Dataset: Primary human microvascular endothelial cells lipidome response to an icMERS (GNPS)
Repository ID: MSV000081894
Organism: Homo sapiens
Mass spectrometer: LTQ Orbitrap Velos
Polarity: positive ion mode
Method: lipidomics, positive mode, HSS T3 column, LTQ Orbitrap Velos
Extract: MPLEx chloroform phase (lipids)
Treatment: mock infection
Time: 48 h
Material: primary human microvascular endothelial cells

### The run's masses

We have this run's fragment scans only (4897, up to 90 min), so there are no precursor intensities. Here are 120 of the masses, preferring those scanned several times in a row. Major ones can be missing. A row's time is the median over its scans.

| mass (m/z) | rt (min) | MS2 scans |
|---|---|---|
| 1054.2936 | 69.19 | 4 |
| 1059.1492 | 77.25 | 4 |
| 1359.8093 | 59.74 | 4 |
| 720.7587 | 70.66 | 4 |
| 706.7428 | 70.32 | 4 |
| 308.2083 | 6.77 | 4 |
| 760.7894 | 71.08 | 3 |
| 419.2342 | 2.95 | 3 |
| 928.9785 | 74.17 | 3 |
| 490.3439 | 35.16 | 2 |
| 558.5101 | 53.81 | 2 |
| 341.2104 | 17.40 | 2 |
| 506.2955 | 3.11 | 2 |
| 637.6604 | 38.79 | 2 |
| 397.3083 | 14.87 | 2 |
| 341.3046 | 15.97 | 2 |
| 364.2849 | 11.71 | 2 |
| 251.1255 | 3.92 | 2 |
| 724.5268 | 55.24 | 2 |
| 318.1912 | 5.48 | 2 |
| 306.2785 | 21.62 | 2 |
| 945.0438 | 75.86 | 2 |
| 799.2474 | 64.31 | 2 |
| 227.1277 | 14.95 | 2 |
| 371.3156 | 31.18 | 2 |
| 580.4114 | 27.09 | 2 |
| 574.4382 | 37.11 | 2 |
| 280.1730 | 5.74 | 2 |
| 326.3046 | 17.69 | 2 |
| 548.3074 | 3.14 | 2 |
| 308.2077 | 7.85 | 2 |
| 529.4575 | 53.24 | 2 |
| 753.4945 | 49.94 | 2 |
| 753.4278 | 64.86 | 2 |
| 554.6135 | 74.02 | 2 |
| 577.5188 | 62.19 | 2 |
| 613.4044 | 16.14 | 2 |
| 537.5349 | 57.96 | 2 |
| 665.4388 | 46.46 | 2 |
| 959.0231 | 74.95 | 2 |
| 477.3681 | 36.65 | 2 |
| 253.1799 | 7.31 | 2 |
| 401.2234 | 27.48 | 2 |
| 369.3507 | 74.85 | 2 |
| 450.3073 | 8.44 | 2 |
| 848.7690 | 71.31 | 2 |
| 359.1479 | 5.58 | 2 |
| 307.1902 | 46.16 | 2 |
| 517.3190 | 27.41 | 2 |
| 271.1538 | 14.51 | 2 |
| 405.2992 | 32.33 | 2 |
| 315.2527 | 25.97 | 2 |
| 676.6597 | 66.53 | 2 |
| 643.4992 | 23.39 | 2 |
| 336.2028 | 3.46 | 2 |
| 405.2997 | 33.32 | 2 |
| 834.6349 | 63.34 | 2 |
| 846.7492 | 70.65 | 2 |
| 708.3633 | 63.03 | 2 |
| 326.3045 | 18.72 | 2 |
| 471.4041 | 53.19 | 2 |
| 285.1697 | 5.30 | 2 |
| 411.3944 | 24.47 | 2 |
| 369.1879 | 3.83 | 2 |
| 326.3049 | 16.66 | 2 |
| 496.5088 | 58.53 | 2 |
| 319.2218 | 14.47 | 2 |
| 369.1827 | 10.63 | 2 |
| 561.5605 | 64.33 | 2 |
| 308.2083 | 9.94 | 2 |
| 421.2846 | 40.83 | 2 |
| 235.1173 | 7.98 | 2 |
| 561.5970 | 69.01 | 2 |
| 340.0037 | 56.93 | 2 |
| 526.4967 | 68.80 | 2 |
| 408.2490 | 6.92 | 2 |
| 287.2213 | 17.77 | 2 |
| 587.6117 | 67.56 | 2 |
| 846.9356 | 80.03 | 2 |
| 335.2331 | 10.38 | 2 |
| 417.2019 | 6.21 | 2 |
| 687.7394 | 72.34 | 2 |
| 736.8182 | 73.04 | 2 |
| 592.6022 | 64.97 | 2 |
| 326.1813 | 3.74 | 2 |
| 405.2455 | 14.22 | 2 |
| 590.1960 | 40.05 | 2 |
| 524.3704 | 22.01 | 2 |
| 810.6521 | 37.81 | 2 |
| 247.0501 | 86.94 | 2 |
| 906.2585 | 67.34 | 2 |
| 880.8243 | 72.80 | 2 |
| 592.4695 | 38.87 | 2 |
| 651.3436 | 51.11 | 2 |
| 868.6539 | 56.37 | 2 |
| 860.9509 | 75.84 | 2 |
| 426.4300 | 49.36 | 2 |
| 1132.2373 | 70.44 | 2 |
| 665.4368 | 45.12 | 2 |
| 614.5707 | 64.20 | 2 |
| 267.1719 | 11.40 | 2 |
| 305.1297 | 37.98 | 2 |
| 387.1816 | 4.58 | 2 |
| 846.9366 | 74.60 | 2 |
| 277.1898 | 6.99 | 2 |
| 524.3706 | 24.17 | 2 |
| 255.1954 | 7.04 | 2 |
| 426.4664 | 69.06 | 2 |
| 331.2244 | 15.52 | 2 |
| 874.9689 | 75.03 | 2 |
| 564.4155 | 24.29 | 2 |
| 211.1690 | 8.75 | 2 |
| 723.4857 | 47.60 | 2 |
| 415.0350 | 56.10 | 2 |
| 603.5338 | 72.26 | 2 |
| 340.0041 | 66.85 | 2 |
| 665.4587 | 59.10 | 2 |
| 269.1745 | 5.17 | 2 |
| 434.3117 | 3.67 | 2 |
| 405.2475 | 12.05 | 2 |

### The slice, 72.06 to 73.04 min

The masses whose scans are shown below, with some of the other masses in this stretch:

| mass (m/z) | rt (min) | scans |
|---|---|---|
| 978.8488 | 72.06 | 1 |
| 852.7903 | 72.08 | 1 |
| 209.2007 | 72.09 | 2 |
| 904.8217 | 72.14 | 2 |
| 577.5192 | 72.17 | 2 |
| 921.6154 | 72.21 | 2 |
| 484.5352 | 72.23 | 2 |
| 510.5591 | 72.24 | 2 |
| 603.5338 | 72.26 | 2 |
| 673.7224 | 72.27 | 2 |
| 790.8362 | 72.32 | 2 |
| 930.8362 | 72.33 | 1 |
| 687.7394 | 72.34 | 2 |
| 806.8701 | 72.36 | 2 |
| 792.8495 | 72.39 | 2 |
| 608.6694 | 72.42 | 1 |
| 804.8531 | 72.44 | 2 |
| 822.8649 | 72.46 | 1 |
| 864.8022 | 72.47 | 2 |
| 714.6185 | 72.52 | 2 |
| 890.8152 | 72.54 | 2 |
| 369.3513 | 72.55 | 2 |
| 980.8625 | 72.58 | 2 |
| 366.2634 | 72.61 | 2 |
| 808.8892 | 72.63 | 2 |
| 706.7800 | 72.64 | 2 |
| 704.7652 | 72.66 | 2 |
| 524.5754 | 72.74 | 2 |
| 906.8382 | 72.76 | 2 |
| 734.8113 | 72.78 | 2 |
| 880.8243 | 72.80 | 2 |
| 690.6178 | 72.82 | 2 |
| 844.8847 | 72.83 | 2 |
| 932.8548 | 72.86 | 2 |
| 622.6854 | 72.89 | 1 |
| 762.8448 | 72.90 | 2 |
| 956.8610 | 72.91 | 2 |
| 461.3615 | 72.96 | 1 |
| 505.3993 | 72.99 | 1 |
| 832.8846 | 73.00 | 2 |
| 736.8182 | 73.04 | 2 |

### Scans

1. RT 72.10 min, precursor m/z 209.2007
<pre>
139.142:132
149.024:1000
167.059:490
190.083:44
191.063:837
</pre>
Composition C13H25N2+; not identified further. A better scan would help confirm this. Some main peaks are unassigned, so the spectrum may be mixed.

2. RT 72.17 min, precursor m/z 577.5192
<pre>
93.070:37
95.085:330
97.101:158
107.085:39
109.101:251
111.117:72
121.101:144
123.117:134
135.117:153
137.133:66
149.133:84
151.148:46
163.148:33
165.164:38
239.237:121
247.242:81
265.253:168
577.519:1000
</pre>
Composition C37H69O4+; not identified further. Estimated probability 1.00.
Peak assignments: 93.070: C7H9+; 95.085: C7H11+; 97.101: C7H13+; 107.085: C8H11+; 109.101: C8H13+; 111.117: C8H15+; 121.101: C9H13+; 123.117: C9H15+; 135.117: C10H15+; 137.133: C10H17+; 149.133: C11H17+; 151.148: C11H19+; 163.148: C12H19+; 165.164: C12H21+; 239.237: C16H31O+; 247.242: C18H31+; 265.253: C18H33O+; 577.519: C37H69O4+ (precursor)

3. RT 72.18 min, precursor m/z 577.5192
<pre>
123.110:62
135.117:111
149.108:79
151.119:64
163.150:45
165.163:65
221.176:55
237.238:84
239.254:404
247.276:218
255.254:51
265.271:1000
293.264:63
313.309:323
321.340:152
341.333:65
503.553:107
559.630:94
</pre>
Tentative composition C37H69O4+.

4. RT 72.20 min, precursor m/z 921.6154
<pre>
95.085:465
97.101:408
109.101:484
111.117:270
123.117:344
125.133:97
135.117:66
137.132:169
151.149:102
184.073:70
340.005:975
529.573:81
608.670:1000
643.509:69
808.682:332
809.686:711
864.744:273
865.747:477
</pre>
Small ions: 151.149 C11H19+, 137.132 C10H17+, 135.117 C10H15+, 125.133 C9H17+, 123.117 C9H15+, 111.117 C8H15+, 109.101 C8H13+, 97.101 C7H13+, 95.085 C7H11+.

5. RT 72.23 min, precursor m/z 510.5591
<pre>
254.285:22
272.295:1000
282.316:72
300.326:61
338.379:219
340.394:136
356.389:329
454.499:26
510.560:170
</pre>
Likely formula C34H72NO ([M]+, ion C34H72NO+). Estimated probability 0.77.
Peak assignments: 272.295: C17H38NO+; 282.316: C19H40N+; 300.326: C19H42NO+; 338.379: C23H48N+ (loss of C11H24O); 340.394: C23H50N+ (loss of C11H22O); 356.389: C23H50NO+ (loss of C11H22); 510.560: C34H72NO+ (precursor)
Ranked candidates for C34H72NO [M]+: CCCCCCCCCCCCCCCCC[N+](CCO)(CCCC)CCCCCCCCCCC (in silico): 0.14; something else: 0.86

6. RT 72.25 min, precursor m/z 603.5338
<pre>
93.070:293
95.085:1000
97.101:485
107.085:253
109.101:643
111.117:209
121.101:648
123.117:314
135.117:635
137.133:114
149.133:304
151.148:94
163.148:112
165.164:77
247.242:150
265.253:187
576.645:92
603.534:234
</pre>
Likely formula C39H72O5 ([M+H-H2O]+, ion C39H71O4+). Estimated probability 0.96. Likely class: Glycerolipids.
Peak assignments: 93.070: C7H9+; 95.085: C7H11+; 97.101: C7H13+; 107.085: C8H11+; 109.101: C8H13+; 111.117: C8H15+; 121.101: C9H13+; 123.117: C9H15+; 135.117: C10H15+; 137.133: C10H17+; 149.133: C11H17+; 151.148: C11H19+; 163.148: C12H19+; 165.164: C12H21+; 247.242: C18H31+; 265.253: C18H33O+; 603.534: C39H71O4+ (precursor)

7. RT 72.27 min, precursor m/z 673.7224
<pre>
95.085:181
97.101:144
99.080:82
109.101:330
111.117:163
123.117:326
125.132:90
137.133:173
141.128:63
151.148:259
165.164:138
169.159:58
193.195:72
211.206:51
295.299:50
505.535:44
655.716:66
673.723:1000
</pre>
Candidate ion formulas, none certain: C47H93O+, score 0.65. Top candidate: [M+H]+ of C47H92O. If C47H93O+: fragment formulas: 505.535 C35H69O+, 295.299 C20H39O+, 211.206 C14H27O+, 193.195 C14H25+, 169.159 C11H21O+, 165.164 C12H21+, 151.148 C11H19+, 141.128 C9H17O+, 137.133 C10H17+, 125.132 C9H17+, 123.117 C9H15+, 111.117 C8H15+, 109.101 C8H13+, 99.080 C6H11O+, 97.101 C7H13+, 95.085 C7H11+.

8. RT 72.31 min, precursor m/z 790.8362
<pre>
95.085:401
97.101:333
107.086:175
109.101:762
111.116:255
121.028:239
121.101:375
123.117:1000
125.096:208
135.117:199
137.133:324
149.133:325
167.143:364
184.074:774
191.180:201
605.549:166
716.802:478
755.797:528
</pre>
Precursor loses H2O + NH3 to 755.797. Small ions: 149.133 C11H17+, 137.133 C10H17+, 135.117 C10H15+, 123.117 C9H15+, 121.101 C9H13+, 111.116 C8H15+, 109.101 C8H13+, 107.086 C8H11+, 97.101 C7H13+, 95.085 C7H11+.

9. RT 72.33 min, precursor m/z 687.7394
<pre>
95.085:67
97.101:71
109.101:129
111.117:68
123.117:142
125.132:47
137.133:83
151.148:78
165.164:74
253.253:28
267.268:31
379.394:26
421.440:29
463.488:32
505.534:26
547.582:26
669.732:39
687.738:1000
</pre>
Precursor loses H2O to 669.732. Candidate ion formulas, none certain: C48H95O+, score 0.55. Top candidate: [M+H]+ of C48H94O. If C48H95O+: fragments: 547.582 C38H75O+, 505.534 C35H69O+, 463.488 C32H63O+, 421.440 C29H57O+, 379.394 C26H51O+, 267.268 C18H35O+, 253.253 C17H33O+, 165.164 C12H21+, 151.148 C11H19+, 137.133 C10H17+, 125.132 C9H17+, 123.117 C9H15+, 111.117 C8H15+, 109.101 C8H13+, 97.101 C7H13+, 95.085 C7H11+.

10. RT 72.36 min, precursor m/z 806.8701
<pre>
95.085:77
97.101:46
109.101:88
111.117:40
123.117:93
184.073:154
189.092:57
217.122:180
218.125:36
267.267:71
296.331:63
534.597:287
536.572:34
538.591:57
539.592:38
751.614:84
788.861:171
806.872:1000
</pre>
Precursor loses H2O to 788.861. Small ions: 123.117 C9H15+, 111.117 C8H15+, 109.101 C8H13+, 97.101 C7H13+, 95.085 C7H11+.

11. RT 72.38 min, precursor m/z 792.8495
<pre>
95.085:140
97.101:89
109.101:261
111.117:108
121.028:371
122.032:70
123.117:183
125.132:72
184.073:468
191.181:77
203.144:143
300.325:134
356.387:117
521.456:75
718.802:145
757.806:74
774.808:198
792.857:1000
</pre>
Small ions: 125.132 C9H17+, 123.117 C9H15+, 111.117 C8H15+, 109.101 C8H13+, 97.101 C7H13+, 95.085 C7H11+.

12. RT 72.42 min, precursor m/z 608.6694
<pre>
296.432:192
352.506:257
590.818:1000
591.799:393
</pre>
Likely inorganic or metal-containing ion. A better scan would help confirm this. Estimated probability 0.76.

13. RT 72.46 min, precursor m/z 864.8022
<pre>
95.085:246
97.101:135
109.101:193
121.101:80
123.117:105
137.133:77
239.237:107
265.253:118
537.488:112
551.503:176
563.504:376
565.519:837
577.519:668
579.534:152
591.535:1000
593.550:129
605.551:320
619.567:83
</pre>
Level 3: TG 51:1 | C54H102O6 | [M+NH4]+. Sum composition; the individual chains are not resolved.
Peak assignments: 95.085: C7H11+; 97.101: C7H13+; 109.101: C8H13+; 121.101: C9H13+; 123.117: C9H15+; 137.133: C10H17+; 239.237: C16H31O+; 265.253: C18H33O+; 537.488: C34H65O4+; 551.503: C35H67O4+; 563.504: C36H67O4+; 565.519: C36H69O4+; 577.519: C37H69O4+; 579.534: C37H71O4+; 591.535: C38H71O4+; 593.550: C38H73O4+; 605.551: C39H73O4+; 619.567: C40H75O4+

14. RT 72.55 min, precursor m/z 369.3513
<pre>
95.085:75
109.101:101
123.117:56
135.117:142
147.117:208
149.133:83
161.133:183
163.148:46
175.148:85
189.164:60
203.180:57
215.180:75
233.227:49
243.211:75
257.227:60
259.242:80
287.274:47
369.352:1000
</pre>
Composition C27H45+; not identified further. Estimated probability 1.00. Likely class: Steroids and steroid derivatives.
Peak assignments: 95.085: C7H11+; 109.101: C8H13+; 123.117: C9H15+; 135.117: C10H15+; 147.117: C11H15+; 149.133: C11H17+; 161.133: C12H17+; 163.148: C12H19+; 175.148: C13H19+ (loss of C14H26); 189.164: C14H21+ (loss of C13H24); 203.180: C15H23+ (loss of C12H22); 215.180: C16H23+ (loss of C11H22); 233.227: C17H29+ (loss of C10H16); 243.211: C18H27+ (loss of C9H18); 257.227: C19H29+ (loss of C8H16); 259.242: C19H31+ (loss of C8H14); 287.274: C21H35+ (loss of C6H10); 369.352: C27H45+ (precursor)

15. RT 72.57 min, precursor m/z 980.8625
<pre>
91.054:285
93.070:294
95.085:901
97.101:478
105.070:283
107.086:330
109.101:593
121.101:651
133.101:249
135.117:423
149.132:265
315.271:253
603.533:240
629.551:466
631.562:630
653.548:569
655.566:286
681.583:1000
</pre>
Composition C63H114NO6+; not identified further. Estimated probability 1.00. Likely class: Glycerolipids.
Peak assignments: 91.054: C7H7+; 93.070: C7H9+; 95.085: C7H11+; 97.101: C7H13+; 105.070: C8H9+; 107.086: C8H11+; 109.101: C8H13+; 121.101: C9H13+; 133.101: C10H13+; 135.117: C10H15+; 149.132: C11H17+; 603.533: C39H71O4+; 629.551: C41H73O4+; 631.562: C41H75O4+; 653.548: C43H73O4+; 655.566: C43H75O4+; 681.583: C45H77O4+

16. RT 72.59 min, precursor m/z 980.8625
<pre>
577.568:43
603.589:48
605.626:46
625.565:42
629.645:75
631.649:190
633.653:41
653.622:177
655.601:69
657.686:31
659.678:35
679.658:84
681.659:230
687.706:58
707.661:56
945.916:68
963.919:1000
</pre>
Tentative composition C63H114NO6+. Some main peaks are unassigned, so the spectrum may be mixed.

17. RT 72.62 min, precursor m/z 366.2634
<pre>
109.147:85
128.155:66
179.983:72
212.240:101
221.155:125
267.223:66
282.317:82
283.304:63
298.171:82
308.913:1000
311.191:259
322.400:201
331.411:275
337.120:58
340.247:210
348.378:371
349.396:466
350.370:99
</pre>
Tentative composition C21H36NO4+. Some main peaks are unassigned, so the spectrum may be mixed.

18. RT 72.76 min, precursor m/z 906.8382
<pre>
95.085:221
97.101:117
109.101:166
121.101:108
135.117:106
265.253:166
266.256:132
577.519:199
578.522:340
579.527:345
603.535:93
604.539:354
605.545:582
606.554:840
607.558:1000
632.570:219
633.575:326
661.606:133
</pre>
Small ions: 135.117 C10H15+, 121.101 C9H13+, 109.101 C8H13+, 97.101 C7H13+, 95.085 C7H11+.

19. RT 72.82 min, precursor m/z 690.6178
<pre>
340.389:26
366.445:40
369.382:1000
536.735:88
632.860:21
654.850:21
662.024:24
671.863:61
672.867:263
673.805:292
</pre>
Likely inorganic or metal-containing ion. Estimated probability 0.65.

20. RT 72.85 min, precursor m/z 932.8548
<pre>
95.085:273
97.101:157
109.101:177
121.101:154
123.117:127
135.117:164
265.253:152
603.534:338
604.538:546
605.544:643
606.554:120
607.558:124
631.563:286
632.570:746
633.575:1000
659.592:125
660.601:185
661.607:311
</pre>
Tentative composition C59H112NO6+. What was isolated is the M+2 isotope of that ion.

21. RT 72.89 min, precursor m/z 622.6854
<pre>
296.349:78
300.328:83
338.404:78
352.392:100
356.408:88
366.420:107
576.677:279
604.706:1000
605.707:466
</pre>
Tentative composition C42H88NO+. A better scan would help confirm this.

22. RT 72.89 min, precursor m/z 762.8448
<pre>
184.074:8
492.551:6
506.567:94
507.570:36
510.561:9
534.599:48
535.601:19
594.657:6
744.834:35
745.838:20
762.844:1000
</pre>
[M]+ of C52H108NO; a weak lead is hexadecyl-hydroxy-dioctadecylazanium, CCCCCCCCCCCCCCCCCC[N+](O)(CCCCCCCCCCCCCCCC)CCCCCCCCCCCCCCCCCC or something close to it. Estimated probability 0.69.
Peak assignments: 492.551: C34H70N+; 506.567: C35H72N+; 510.561: C34H72NO+; 534.599: C37H76N+; 594.657: C40H84NO+ (loss of C12H24); 744.834: C52H106N+ (loss of H2O); 762.844: C52H108NO+ (precursor)

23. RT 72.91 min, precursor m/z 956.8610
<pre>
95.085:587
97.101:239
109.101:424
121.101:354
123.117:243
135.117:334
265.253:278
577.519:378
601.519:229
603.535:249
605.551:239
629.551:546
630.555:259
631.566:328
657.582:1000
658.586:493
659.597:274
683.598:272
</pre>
Level 3: TG 58:4 | C61H110O6 | [M+NH4]+.
Peak assignments: 95.085: C7H11+; 97.101: C7H13+; 109.101: C8H13+; 121.101: C9H13+; 123.117: C9H15+; 135.117: C10H15+; 265.253: C18H33O+; 577.519: C37H69O4+; 601.519: C39H69O4+; 603.535: C39H71O4+; 605.551: C39H73O4+; 629.551: C41H73O4+; 631.566: C41H75O4+; 657.582: C43H77O4+; 659.597: C43H79O4+; 683.598: C45H79O4+

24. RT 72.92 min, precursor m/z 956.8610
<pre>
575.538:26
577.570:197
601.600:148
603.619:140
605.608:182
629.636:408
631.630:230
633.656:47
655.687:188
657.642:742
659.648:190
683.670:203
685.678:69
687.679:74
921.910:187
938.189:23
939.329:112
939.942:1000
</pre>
Tentative composition C61H114NO6+.

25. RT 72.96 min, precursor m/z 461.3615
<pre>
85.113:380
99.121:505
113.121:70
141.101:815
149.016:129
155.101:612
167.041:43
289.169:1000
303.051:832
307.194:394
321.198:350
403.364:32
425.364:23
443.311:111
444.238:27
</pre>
Tentative composition C29H49O4+. A better scan would help confirm this. Some main peaks are unassigned, so the spectrum may be mixed.

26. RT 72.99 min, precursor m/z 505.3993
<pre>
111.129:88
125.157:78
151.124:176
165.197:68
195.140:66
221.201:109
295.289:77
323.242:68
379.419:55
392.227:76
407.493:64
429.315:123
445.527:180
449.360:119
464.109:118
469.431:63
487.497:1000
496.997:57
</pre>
Tentative composition C30H53N2O4+. A better scan would help confirm this.

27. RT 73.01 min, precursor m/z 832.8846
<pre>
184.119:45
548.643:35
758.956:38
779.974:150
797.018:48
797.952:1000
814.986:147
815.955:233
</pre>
Tentative composition C56H114NO2+. A better scan would help confirm this. Some main peaks are unassigned, so the spectrum may be mixed.

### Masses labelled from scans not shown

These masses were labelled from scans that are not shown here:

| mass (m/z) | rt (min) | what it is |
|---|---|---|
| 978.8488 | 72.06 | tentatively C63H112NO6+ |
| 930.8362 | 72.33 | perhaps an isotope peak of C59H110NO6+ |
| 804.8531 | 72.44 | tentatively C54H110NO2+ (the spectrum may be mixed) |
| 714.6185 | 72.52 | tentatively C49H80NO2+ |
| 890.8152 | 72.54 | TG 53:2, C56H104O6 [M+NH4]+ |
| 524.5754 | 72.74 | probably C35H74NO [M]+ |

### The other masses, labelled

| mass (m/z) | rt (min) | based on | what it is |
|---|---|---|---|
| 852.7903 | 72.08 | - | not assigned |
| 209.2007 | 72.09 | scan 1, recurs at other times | probably C13H25N2+ (the spectrum may be mixed) (perhaps background, or a peak's tail) |
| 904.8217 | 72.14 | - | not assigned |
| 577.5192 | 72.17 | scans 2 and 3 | C37H69O4+ |
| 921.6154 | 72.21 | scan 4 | not assigned |
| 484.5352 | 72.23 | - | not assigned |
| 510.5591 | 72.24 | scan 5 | probably C34H72NO [M]+ |
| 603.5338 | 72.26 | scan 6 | probably C39H72O5 [M+H-H2O]+ |
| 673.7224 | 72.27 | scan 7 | not assigned |
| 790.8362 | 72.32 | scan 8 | not assigned |
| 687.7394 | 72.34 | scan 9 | not assigned |
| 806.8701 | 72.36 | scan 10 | not assigned |
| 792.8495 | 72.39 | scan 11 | not assigned |
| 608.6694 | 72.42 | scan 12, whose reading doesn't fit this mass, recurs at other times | not assigned (perhaps background, or a peak's tail) |
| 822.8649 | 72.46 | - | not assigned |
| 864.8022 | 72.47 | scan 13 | TG 51:1, C54H102O6 [M+NH4]+ |
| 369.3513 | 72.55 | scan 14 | C27H45+ |
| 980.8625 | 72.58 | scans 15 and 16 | C63H114NO6+ |
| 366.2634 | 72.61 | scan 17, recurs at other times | tentatively C21H36NO4+ (the spectrum may be mixed) (perhaps background, or a peak's tail) |
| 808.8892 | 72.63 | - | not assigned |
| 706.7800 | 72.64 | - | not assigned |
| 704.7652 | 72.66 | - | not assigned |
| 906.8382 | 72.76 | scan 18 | not assigned |
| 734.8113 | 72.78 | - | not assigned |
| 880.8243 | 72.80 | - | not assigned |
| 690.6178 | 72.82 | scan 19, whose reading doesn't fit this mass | not assigned |
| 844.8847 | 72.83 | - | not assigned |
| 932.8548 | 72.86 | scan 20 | perhaps an isotope peak of C59H112NO6+ |
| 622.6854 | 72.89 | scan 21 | tentatively C42H88NO+ |
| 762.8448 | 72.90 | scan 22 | tentatively hexadecyl-hydroxy-dioctadecylazanium or an isomer, C52H108NO [M]+, usually a lab contaminant |
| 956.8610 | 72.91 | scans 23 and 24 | TG 58:4, C61H110O6 [M+NH4]+ |
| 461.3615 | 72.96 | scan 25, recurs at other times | tentatively C29H49O4+ (the spectrum may be mixed) (perhaps background, or a peak's tail) |
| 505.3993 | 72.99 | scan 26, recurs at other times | tentatively C30H53N2O4+ (perhaps background, or a peak's tail) |
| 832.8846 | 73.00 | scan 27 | tentatively C56H114NO2+ (the spectrum may be mixed) |
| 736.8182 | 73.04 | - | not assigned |